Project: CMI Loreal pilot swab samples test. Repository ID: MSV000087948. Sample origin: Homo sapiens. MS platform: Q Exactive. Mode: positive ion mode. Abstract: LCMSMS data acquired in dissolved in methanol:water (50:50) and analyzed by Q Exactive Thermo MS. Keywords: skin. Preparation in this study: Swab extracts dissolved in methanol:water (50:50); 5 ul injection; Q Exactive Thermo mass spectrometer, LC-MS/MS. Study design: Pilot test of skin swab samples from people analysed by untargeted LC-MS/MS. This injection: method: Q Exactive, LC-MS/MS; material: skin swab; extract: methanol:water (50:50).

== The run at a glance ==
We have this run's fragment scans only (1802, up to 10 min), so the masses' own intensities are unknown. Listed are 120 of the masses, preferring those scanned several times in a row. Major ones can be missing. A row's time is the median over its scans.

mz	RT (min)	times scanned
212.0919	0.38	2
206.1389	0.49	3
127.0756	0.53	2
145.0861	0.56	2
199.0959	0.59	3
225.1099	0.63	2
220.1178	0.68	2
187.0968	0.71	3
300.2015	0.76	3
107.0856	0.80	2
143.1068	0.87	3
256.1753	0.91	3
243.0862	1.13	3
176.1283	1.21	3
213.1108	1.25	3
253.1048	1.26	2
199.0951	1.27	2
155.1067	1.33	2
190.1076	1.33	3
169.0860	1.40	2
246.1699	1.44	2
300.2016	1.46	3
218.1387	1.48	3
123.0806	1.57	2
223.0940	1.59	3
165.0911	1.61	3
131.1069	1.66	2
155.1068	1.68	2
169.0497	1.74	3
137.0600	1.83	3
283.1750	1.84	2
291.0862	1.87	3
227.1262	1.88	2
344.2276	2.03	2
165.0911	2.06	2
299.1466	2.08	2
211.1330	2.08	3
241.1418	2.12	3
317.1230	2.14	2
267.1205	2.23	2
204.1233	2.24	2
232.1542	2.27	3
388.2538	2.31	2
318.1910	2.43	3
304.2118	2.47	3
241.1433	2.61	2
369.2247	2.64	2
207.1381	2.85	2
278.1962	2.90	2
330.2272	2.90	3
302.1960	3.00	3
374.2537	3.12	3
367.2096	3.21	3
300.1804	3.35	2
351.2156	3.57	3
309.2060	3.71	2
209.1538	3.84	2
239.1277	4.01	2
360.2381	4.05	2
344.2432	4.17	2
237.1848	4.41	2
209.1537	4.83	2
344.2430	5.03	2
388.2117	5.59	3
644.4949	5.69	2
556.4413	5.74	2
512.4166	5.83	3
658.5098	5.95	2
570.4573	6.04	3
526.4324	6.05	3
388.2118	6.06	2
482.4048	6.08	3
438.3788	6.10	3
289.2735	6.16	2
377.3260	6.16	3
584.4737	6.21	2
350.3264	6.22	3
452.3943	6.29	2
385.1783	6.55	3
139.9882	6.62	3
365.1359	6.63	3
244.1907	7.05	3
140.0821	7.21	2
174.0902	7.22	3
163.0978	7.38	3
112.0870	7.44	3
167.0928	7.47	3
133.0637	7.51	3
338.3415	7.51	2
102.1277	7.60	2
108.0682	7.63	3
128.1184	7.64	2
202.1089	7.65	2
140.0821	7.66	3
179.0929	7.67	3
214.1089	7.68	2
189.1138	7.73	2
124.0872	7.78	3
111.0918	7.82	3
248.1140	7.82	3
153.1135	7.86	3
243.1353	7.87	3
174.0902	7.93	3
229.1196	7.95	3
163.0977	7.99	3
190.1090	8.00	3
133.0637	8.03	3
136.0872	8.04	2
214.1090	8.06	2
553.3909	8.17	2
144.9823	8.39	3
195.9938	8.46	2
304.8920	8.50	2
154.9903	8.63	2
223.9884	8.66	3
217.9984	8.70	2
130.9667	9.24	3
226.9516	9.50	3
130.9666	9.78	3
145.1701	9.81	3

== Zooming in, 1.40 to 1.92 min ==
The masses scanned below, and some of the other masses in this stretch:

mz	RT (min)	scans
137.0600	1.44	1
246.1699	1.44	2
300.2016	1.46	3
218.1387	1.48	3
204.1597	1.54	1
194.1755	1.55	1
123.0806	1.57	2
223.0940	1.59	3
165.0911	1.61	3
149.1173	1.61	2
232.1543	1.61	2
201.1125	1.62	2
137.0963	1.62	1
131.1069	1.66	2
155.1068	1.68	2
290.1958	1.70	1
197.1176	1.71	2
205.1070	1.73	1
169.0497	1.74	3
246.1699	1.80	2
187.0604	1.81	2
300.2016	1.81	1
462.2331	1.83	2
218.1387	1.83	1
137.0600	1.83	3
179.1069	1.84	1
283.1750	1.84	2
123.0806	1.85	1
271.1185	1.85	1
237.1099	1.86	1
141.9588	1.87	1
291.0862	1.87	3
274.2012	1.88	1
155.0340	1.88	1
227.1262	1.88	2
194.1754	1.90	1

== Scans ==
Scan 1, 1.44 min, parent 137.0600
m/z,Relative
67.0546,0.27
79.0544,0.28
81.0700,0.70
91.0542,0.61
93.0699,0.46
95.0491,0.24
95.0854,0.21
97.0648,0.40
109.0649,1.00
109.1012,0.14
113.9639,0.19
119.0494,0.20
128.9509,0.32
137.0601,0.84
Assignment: Composition C8H9O2+; not identified further.
Peak assignments:
137.0601: C8H9O2+ (precursor)
119.0494: C8H7O+ (H2O lost)
109.0649: C7H9O+ (CO lost)
95.0491: C6H7O+ (C2H2O lost)
93.0699: C7H9+ (CO2 lost)
91.0542: C7H7+ (CH2O2 lost)
81.0700: C6H9+ (C2O2 lost)
79.0544: C6H7+ (C2H2O2 lost)
67.0546: C5H7+ (C3H2O2 lost)

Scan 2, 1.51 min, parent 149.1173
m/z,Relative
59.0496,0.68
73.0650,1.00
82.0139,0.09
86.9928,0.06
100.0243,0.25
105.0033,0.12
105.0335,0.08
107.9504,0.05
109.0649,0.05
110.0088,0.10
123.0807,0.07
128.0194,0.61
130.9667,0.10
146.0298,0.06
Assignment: Likely formula C7H16O3 ([M+H]+, ion C7H17O3+). Likely class: Organooxygen compounds.
Peak assignments:
73.0650: C4H9O+ (C3H8O2 lost)
59.0496: C3H7O+ (C4H10O2 lost)

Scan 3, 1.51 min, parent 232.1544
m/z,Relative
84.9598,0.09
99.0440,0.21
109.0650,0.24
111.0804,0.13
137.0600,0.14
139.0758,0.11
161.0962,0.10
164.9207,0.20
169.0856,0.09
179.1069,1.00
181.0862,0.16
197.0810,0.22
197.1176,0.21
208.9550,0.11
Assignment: Composition C11H22NO4+; not identified further.
Peak assignments:
197.1176: C11H17O3+ (H2O + NH3 lost)
179.1069: C11H15O2+ (2 H2O + NH3 lost)
169.0856: C9H13O3+
161.0962: C11H13O+
139.0758: C8H11O2+
137.0600: C8H9O2+
111.0804: C7H11O+
109.0650: C7H9O+
99.0440: C5H7O2+

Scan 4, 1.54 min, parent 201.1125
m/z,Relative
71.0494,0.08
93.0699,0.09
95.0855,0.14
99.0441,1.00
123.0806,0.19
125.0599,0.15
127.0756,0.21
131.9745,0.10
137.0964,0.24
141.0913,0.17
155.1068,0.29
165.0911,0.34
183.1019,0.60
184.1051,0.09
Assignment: Composition C10H17O4+; not identified further.
Peak assignments:
183.1019: C10H15O3+ (H2O lost)
165.0911: C10H13O2+ (2 H2O lost)
155.1068: C9H15O2+ (CH2O2 lost)
141.0913: C8H13O2+ (C2H4O2 lost)
137.0964: C9H13O+ (CH2O2 + H2O lost)
127.0756: C7H11O2+ (C3H6O2 lost)
125.0599: C7H9O2+ (C3H8O2 lost)
123.0806: C8H11O+ (C2H6O3 lost)
99.0441: C5H7O2+
95.0855: C7H11+
93.0699: C7H9+
71.0494: C4H7O+

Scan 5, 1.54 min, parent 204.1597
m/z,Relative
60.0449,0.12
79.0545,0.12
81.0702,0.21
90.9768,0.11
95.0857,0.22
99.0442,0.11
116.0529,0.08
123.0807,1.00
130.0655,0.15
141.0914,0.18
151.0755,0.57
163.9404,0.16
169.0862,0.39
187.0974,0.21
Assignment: Likely formula C10H18O3 ([M+NH4]+, ion C10H22NO3+).
Peak assignments:
141.0914: C8H13O2+
123.0807: C8H11O+
99.0442: C5H7O2+
95.0857: C7H11+
81.0702: C6H9+
79.0545: C6H7+

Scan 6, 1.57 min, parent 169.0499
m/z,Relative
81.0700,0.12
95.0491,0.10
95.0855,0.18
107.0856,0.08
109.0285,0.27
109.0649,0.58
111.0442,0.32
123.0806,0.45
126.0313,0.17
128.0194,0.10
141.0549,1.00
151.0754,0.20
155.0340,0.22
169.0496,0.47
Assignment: Likely formula C8H8O4 ([M+H]+, ion C8H9O4+).
Peak assignments:
169.0496: C8H9O4+ (precursor)
155.0340: C7H7O4+ (CH2 lost)
141.0549: C7H9O3+ (CO lost)
126.0313: C6H6O3+•
111.0442: C6H7O2+ (C2H2O2 lost)
109.0285: C6H5O2+ (C2H4O2 lost)
95.0491: C6H7O+ (C2H2O3 lost)
81.0700: C6H9+ (C2O4 lost)
Candidates for C8H8O4 [M+H]+, with the chance of each:
18% 2,6-Dimethoxyquinone, COC1=CC(=O)C=C(OC)C1=O
14% 2,5-Dimethoxy-1,4-benzoquinone, COC1=CC(=O)C(OC)=CC1=O
5% 4,5-dimethoxycyclohexa-3,5-diene-1,2-dione, COC1=CC(=O)C(=O)C=C1OC
4% 3,5-dimethoxycyclohexa-3,5-diene-1,2-dione, COC1=CC(=O)C(=O)C(OC)=C1
59% something else

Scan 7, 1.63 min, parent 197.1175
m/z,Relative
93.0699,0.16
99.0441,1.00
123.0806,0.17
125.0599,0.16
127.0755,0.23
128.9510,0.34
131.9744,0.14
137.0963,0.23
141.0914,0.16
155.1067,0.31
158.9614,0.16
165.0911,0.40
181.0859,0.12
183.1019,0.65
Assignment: Tentative composition C11H17O3+.
Peak assignments:
183.1019: C10H15O3+ (CH2 lost)
181.0859: C10H13O3+ (CH4 lost)
165.0911: C10H13O2+ (CH4O lost)
155.1067: C9H15O2+ (C2H2O lost)
141.0914: C8H13O2+ (C3H4O lost)
137.0963: C9H13O+ (C2H4O2 lost)
127.0755: C7H11O2+ (C4H6O lost)
125.0599: C7H9O2+ (C4H8O lost)
123.0806: C8H11O+ (C3H6O2 lost)
99.0441: C5H7O2+ (C6H10O lost)
93.0699: C7H9+

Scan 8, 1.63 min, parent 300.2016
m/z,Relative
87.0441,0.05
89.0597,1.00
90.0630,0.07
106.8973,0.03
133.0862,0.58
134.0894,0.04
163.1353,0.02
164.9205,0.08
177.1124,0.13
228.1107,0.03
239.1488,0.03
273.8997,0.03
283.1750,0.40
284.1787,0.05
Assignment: Best structure, with high confidence: Hexaethylene glycol, OCCOCCOCCOCCOCCOCCO (C12H26O7, [M+NH4]+). Likely class: Organooxygen compounds.
Peak assignments:
283.1750: C12H27O7+ (NH3 lost)
133.0862: C6H13O3+ from *CCOCCOCCO
89.0597: C4H9O2+ from *CCOCCO
87.0441: C4H7O2+
Candidates for C12H26O7 [M+NH4]+, with the chance of each:
92% Hexaethylene glycol, OCCOCCOCCOCCOCCOCCO
8% something else

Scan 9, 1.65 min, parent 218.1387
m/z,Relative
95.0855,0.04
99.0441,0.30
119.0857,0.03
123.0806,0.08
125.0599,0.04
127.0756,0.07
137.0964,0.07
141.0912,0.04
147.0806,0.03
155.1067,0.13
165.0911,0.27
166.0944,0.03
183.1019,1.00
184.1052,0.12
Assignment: Likely formula C10H16O4 ([M+NH4]+, ion C10H20NO4+).
Peak assignments:
183.1019: C10H15O3+ (H2O + NH3 lost)
165.0911: C10H13O2+ (2 H2O + NH3 lost)
155.1067: C9H15O2+ (CH5NO2 lost)
141.0912: C8H13O2+ (C2H7NO2 lost)
137.0964: C9H13O+
127.0756: C7H11O2+ (C3H9NO2 lost)
125.0599: C7H9O2+
123.0806: C8H11O+
99.0441: C5H7O2+
Candidates for C10H16O4 [M+NH4]+, with the chance of each:
18% 6,9-dioxo-decanoic acid, CC(=O)CCC(=O)CCCCC(=O)O
82% something else

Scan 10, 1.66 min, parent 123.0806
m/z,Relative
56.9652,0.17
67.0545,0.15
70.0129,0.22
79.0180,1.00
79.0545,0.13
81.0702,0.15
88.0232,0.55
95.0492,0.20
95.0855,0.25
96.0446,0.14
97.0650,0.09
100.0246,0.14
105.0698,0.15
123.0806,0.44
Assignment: Composition C8H11O+; not identified further. Possibly formed in the source.
Peak assignments:
123.0806: C8H11O+ (precursor)
105.0698: C8H9+ (H2O lost)
97.0650: C6H9O+ (C2H2 lost)
95.0855: C7H11+ (CO lost)
95.0492: C6H7O+ (C2H4 lost)
81.0702: C6H9+ (C2H2O lost)
79.0545: C6H7+ (C2H4O lost)
79.0180: C5H3O+ (C3H8 lost)
67.0545: C5H7+ (C3H4O lost)

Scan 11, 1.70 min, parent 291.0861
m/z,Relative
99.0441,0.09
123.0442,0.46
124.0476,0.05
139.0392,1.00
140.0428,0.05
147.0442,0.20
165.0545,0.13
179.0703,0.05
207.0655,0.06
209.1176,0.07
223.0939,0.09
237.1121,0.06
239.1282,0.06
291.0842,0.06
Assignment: Tentative: epicatechin (C15H14O6, [M+H]+), Oc1cc(O)c2c(c1)OC(c1ccc(O)c(O)c1)C(O)C2, or a close isomer. The spectrum does not separate it from 3`,4,4`,5,7-Pentahydroxyflavan (Oc1cc(O)c2c(c1)OC(c1ccc(O)c(O)c1)CC2O). (Phenylpropanoids and polyketides / Flavonoids).
Peak assignments:
291.0842: C15H15O6+ (precursor)
207.0655: C11H11O4+ (C4H4O2 lost)
179.0703: C10H11O3+
165.0545: C9H9O3+
147.0442: C9H7O2+
139.0392: C7H7O3+
123.0442: C7H7O2+

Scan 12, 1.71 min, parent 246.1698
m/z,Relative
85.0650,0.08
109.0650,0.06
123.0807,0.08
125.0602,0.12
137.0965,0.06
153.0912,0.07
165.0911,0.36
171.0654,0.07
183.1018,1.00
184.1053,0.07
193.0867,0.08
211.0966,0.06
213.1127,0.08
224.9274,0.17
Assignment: Likely formula C12H20O4 ([M+NH4]+, ion C12H24NO4+).
Peak assignments:
183.1018: C10H15O3+
165.0911: C10H13O2+
153.0912: C9H13O2+
137.0965: C9H13O+
125.0602: C7H9O2+
123.0807: C8H11O+
109.0650: C7H9O+
85.0650: C5H9O+

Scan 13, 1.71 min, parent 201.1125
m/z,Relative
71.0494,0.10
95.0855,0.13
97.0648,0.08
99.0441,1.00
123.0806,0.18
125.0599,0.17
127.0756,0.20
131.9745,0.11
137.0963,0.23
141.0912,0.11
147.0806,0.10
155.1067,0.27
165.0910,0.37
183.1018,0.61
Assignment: Composition C10H17O4+; not identified further.
Peak assignments:
183.1018: C10H15O3+ (H2O lost)
165.0910: C10H13O2+ (2 H2O lost)
155.1067: C9H15O2+ (CH2O2 lost)
147.0806: C10H11O+ (3 H2O lost)
141.0912: C8H13O2+ (C2H4O2 lost)
137.0963: C9H13O+ (CH2O2 + H2O lost)
127.0756: C7H11O2+ (C3H6O2 lost)
125.0599: C7H9O2+ (C3H8O2 lost)
123.0806: C8H11O+ (C2H6O3 lost)
99.0441: C5H7O2+
97.0648: C6H9O+
95.0855: C7H11+
71.0494: C4H7O+

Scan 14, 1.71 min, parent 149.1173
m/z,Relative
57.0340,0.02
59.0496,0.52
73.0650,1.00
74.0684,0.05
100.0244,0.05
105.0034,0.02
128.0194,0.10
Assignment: Likely formula C7H16O3 ([M+H]+, ion C7H17O3+). Likely class: Organooxygen compounds.
Peak assignments:
73.0650: C4H9O+ (C3H8O2 lost)
59.0496: C3H7O+ (C4H10O2 lost)

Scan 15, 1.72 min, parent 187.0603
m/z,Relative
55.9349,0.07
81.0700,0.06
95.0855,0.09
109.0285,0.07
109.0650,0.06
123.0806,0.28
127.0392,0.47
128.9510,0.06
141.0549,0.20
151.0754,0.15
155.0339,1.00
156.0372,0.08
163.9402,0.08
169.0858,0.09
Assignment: Likely formula C8H10O5 ([M+H]+, ion C8H11O5+).
Peak assignments:
155.0339: C7H7O4+ (CH4O lost)
141.0549: C7H9O3+ (CH2O2 lost)
127.0392: C6H7O3+ (C2H4O2 lost)
109.0650: C7H9O+ (CH2O4 lost)
109.0285: C6H5O2+ (C2H6O3 lost)
81.0700: C6H9+
Candidates for C8H10O5 [M+H]+, with the chance of each:
8% 5,6-dimethoxybenzene-1,2,4-triol, COc1c(O)cc(O)c(O)c1OC
7% 3,6-dimethoxybenzene-1,2,4-triol, COc1cc(O)c(OC)c(O)c1O (in silico)
4% 2,4-dimethoxybenzene-1,3,5-triol, COc1c(O)cc(O)c(OC)c1O
4% 4R-Talactone B, COC(=O)CC1=C(O)C(=O)OC1C
77% something else

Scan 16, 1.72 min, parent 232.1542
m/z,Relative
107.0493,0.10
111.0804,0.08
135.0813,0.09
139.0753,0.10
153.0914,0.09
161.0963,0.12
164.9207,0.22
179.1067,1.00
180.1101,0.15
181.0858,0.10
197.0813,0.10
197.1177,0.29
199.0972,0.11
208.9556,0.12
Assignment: Likely formula C11H18O4 ([M+NH4]+, ion C11H22NO4+).
Peak assignments:
197.1177: C11H17O3+ (H2O + NH3 lost)
179.1067: C11H15O2+ (2 H2O + NH3 lost)
161.0963: C11H13O+
153.0914: C9H13O2+
139.0753: C8H11O2+
135.0813: C9H11O+
111.0804: C7H11O+
107.0493: C7H7O+

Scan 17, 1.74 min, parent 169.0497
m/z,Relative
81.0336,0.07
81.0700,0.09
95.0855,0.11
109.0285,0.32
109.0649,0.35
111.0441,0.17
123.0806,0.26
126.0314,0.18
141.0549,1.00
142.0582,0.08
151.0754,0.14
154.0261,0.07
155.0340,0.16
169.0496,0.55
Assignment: Elutes with scan 15, and the two masses fit one molecule, C8H10O5, as [M+H]+ there and [M+H-H2O]+ here. So this ion is probably C8H9O4+.
Peak assignments:
169.0496: C8H9O4+ (precursor)
155.0340: C7H7O4+ (CH2 lost)
141.0549: C7H9O3+ (CO lost)
126.0314: C6H6O3+•
111.0441: C6H7O2+ (C2H2O2 lost)
109.0285: C6H5O2+ (C2H4O2 lost)
81.0700: C6H9+ (C2O4 lost)
81.0336: C5H5O+ (C3H4O3 lost)
Candidates for C8H8O4 [M+H]+, with the chance of each:
18% 2,6-Dimethoxyquinone, COC1=CC(=O)C=C(OC)C1=O
14% 2,5-Dimethoxy-1,4-benzoquinone, COC1=CC(=O)C(OC)=CC1=O
5% 4,5-dimethoxycyclohexa-3,5-diene-1,2-dione, COC1=CC(=O)C(=O)C=C1OC
4% 3,5-dimethoxycyclohexa-3,5-diene-1,2-dione, COC1=CC(=O)C(=O)C(OC)=C1
59% something else

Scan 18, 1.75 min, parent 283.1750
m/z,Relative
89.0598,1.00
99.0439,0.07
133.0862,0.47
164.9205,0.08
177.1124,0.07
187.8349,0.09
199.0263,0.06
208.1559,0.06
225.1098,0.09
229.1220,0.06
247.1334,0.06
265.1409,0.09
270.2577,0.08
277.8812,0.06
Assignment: Hexaethylene glycol, OCCOCCOCCOCCOCCOCCO or a close isomer (C12H26O7, [M+H]+). Likely class: Organooxygen compounds.
Peak assignments:
177.1124: C8H17O4+
133.0862: C6H13O3+
99.0439: C5H7O2+
89.0598: C4H9O2+
Candidates for C12H26O7 [M+H]+, with the chance of each:
43% Hexaethylene glycol, OCCOCCOCCOCCOCCOCCO
57% something else

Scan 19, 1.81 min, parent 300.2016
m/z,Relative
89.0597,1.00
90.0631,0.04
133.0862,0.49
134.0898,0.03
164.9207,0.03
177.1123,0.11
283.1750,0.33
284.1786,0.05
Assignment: Comes out with scan 18, and together they fit one molecule, C12H26O7, as [M+H]+ there and [M+NH4]+ here. Best structure, with high confidence: Hexaethylene glycol, OCCOCCOCCOCCOCCOCCO (C12H26O7, [M+NH4]+). Likely class: Organooxygen compounds.
Peak assignments:
283.1750: C12H27O7+ (NH3 lost)
133.0862: C6H13O3+ from *CCOCCOCCO
89.0597: C4H9O2+ from *CCOCCO
Candidates for C12H26O7 [M+NH4]+, with the chance of each:
94% Hexaethylene glycol, OCCOCCOCCOCCOCCOCCO
6% something else

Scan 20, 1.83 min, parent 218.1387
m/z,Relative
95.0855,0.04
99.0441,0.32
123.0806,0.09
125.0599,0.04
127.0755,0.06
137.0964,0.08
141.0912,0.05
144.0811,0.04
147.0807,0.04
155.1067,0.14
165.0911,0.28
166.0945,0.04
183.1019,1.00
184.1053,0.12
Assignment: Likely formula C10H16O4 ([M+NH4]+, ion C10H20NO4+).
Peak assignments:
183.1019: C10H15O3+ (H2O + NH3 lost)
165.0911: C10H13O2+ (2 H2O + NH3 lost)
155.1067: C9H15O2+ (CH5NO2 lost)
147.0807: C10H11O+
141.0912: C8H13O2+ (C2H7NO2 lost)
137.0964: C9H13O+
127.0755: C7H11O2+ (C3H9NO2 lost)
125.0599: C7H9O2+
123.0806: C8H11O+
99.0441: C5H7O2+
Candidates for C10H16O4 [M+NH4]+, with the chance of each:
18% 6,9-dioxo-decanoic acid, CC(=O)CCC(=O)CCCCC(=O)O
82% something else

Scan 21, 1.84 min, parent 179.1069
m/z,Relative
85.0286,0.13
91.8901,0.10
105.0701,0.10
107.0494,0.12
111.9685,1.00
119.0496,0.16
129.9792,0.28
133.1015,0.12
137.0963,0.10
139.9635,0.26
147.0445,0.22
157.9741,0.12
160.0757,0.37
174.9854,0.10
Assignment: Tentative composition C11H15O2+. This scan alone may not settle the call. Much of the strong signal is not assigned to this ion.

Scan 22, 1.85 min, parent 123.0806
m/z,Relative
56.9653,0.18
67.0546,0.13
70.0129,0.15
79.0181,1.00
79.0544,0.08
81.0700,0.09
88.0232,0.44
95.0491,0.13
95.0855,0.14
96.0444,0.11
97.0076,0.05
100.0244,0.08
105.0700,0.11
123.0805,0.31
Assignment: Composition C8H11O+; not identified further. Possibly formed in the source.
Peak assignments:
123.0805: C8H11O+ (precursor)
105.0700: C8H9+ (H2O lost)
95.0855: C7H11+ (CO lost)
95.0491: C6H7O+ (C2H4 lost)
81.0700: C6H9+ (C2H2O lost)
79.0544: C6H7+ (C2H4O lost)
79.0181: C5H3O+ (C3H8 lost)
67.0546: C5H7+ (C3H4O lost)

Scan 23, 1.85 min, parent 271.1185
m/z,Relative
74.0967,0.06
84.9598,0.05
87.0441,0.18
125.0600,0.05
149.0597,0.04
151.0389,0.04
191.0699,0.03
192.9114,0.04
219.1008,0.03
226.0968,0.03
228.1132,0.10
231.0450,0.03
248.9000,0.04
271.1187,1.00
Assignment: Mass differences fit HNCO to 228.1132, CH3NO to 226.0968, C6H10O4 to 125.0600. Fragments with one fitting formula: 125.0600 C7H9O2+, 87.0441 C4H7O2+, 74.0967 C4H12N+. Formula candidates: C14H15N4O2+ 0.18.

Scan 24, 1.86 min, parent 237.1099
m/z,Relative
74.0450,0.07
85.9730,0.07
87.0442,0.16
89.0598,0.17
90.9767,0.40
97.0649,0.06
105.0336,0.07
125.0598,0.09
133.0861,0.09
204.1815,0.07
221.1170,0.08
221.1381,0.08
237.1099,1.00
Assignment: Tentative composition C11H18NaO4+. Another ion of the same compound would help confirm this.

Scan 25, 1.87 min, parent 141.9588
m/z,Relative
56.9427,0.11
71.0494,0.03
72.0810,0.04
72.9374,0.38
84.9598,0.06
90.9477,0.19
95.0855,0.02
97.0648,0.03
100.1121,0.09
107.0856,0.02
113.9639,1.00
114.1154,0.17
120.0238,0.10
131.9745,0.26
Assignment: Reads as inorganic or metal-containing ion.

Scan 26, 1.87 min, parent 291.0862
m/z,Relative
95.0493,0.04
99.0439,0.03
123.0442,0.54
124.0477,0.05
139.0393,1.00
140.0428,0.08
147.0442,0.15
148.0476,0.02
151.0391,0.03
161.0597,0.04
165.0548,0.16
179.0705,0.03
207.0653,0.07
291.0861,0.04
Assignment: Level 2: epicatechin | C15H14O6 | [M+H]+ | C1(O)Cc2c(O)cc(O)cc2OC1c1ccc(O)c(O)c1 Ambiguous: 3`,4,4`,5,7-Pentahydroxyflavan (Oc1cc(O)c2c(c1)OC(c1ccc(O)c(O)c1)CC2O) fits too. Compound class: Phenylpropanoids and polyketides > Flavonoids.
Peak assignments:
291.0861: C15H15O6+ (precursor)
207.0653: C11H11O4+ (C4H4O2 lost)
179.0705: C10H11O3+
165.0548: C9H9O3+
161.0597: C10H9O2+
151.0391: C8H7O3+
147.0442: C9H7O2+
139.0393: C7H7O3+
123.0442: C7H7O2+
95.0493: C6H7O+

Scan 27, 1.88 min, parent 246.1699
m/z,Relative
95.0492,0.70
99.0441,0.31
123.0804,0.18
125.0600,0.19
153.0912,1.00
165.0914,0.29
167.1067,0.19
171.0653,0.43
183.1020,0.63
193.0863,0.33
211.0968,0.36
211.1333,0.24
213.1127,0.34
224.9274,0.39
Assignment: Likely formula C12H20O4 ([M+NH4]+, ion C12H24NO4+).
Peak assignments:
211.1333: C12H19O3+ (H2O + NH3 lost)
183.1020: C10H15O3+
167.1067: C10H15O2+
165.0914: C10H13O2+
153.0912: C9H13O2+
125.0600: C7H9O2+
123.0804: C8H11O+
99.0441: C5H7O2+
95.0492: C6H7O+

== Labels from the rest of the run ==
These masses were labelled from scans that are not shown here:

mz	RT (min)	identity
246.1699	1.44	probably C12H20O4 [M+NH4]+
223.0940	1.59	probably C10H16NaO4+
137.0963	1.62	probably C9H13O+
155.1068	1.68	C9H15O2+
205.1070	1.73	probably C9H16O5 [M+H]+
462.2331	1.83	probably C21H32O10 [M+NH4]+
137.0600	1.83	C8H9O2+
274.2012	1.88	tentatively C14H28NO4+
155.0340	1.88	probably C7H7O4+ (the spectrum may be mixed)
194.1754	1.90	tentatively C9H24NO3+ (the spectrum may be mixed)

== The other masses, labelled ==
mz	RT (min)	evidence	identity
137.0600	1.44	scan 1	C8H9O2+
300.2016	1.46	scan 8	Hexaethylene glycol, C12H26O7 [M+NH4]+, usually a lab contaminant
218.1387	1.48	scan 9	probably C10H16O4 [M+NH4]+
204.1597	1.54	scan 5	probably C10H18O3 [M+NH4]+
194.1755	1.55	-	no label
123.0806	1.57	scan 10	C8H11O+
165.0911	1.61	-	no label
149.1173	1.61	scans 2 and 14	probably C7H16O3 [M+H]+
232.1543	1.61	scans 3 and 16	probably C11H18O4 [M+NH4]+
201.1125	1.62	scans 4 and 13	C10H17O4+
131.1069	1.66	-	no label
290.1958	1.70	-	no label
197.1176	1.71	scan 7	tentatively C11H17O3+
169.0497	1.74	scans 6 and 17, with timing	probably [M+H-H2O]+ of the molecule that gives 187.0604 (C8H10O5)
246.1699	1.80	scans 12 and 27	probably C12H20O4 [M+NH4]+
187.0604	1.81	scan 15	probably C8H10O5 [M+H]+
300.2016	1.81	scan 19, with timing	probably [M+NH4]+ of the molecule that gives 283.1750 (Hexaethylene glycol or an isomer), usually a lab contaminant
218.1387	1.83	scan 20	probably C10H16O4 [M+NH4]+
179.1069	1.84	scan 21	tentatively C11H15O2+ (the spectrum may be mixed)
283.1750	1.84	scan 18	Hexaethylene glycol or an isomer, C12H26O7 [M+H]+, usually a lab contaminant
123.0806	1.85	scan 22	C8H11O+
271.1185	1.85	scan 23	no label
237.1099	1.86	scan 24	tentatively C11H18NaO4+
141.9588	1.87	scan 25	probably an inorganic or metal-containing ion
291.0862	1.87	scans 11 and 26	putatively epicatechin or an isomer, C15H14O6 [M+H]+
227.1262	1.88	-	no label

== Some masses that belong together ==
- At 1.81 min, 2 masses probably come from one molecule, C8H10O5: 187.0604 [M+H]+ and 169.0497 [M+H-H2O]+.
- At 1.84 min, 2 masses probably come from one molecule, Hexaethylene glycol or an isomer (C12H26O7), usually a lab contaminant: 283.1750 [M+H]+ and 300.2016 [M+NH4]+.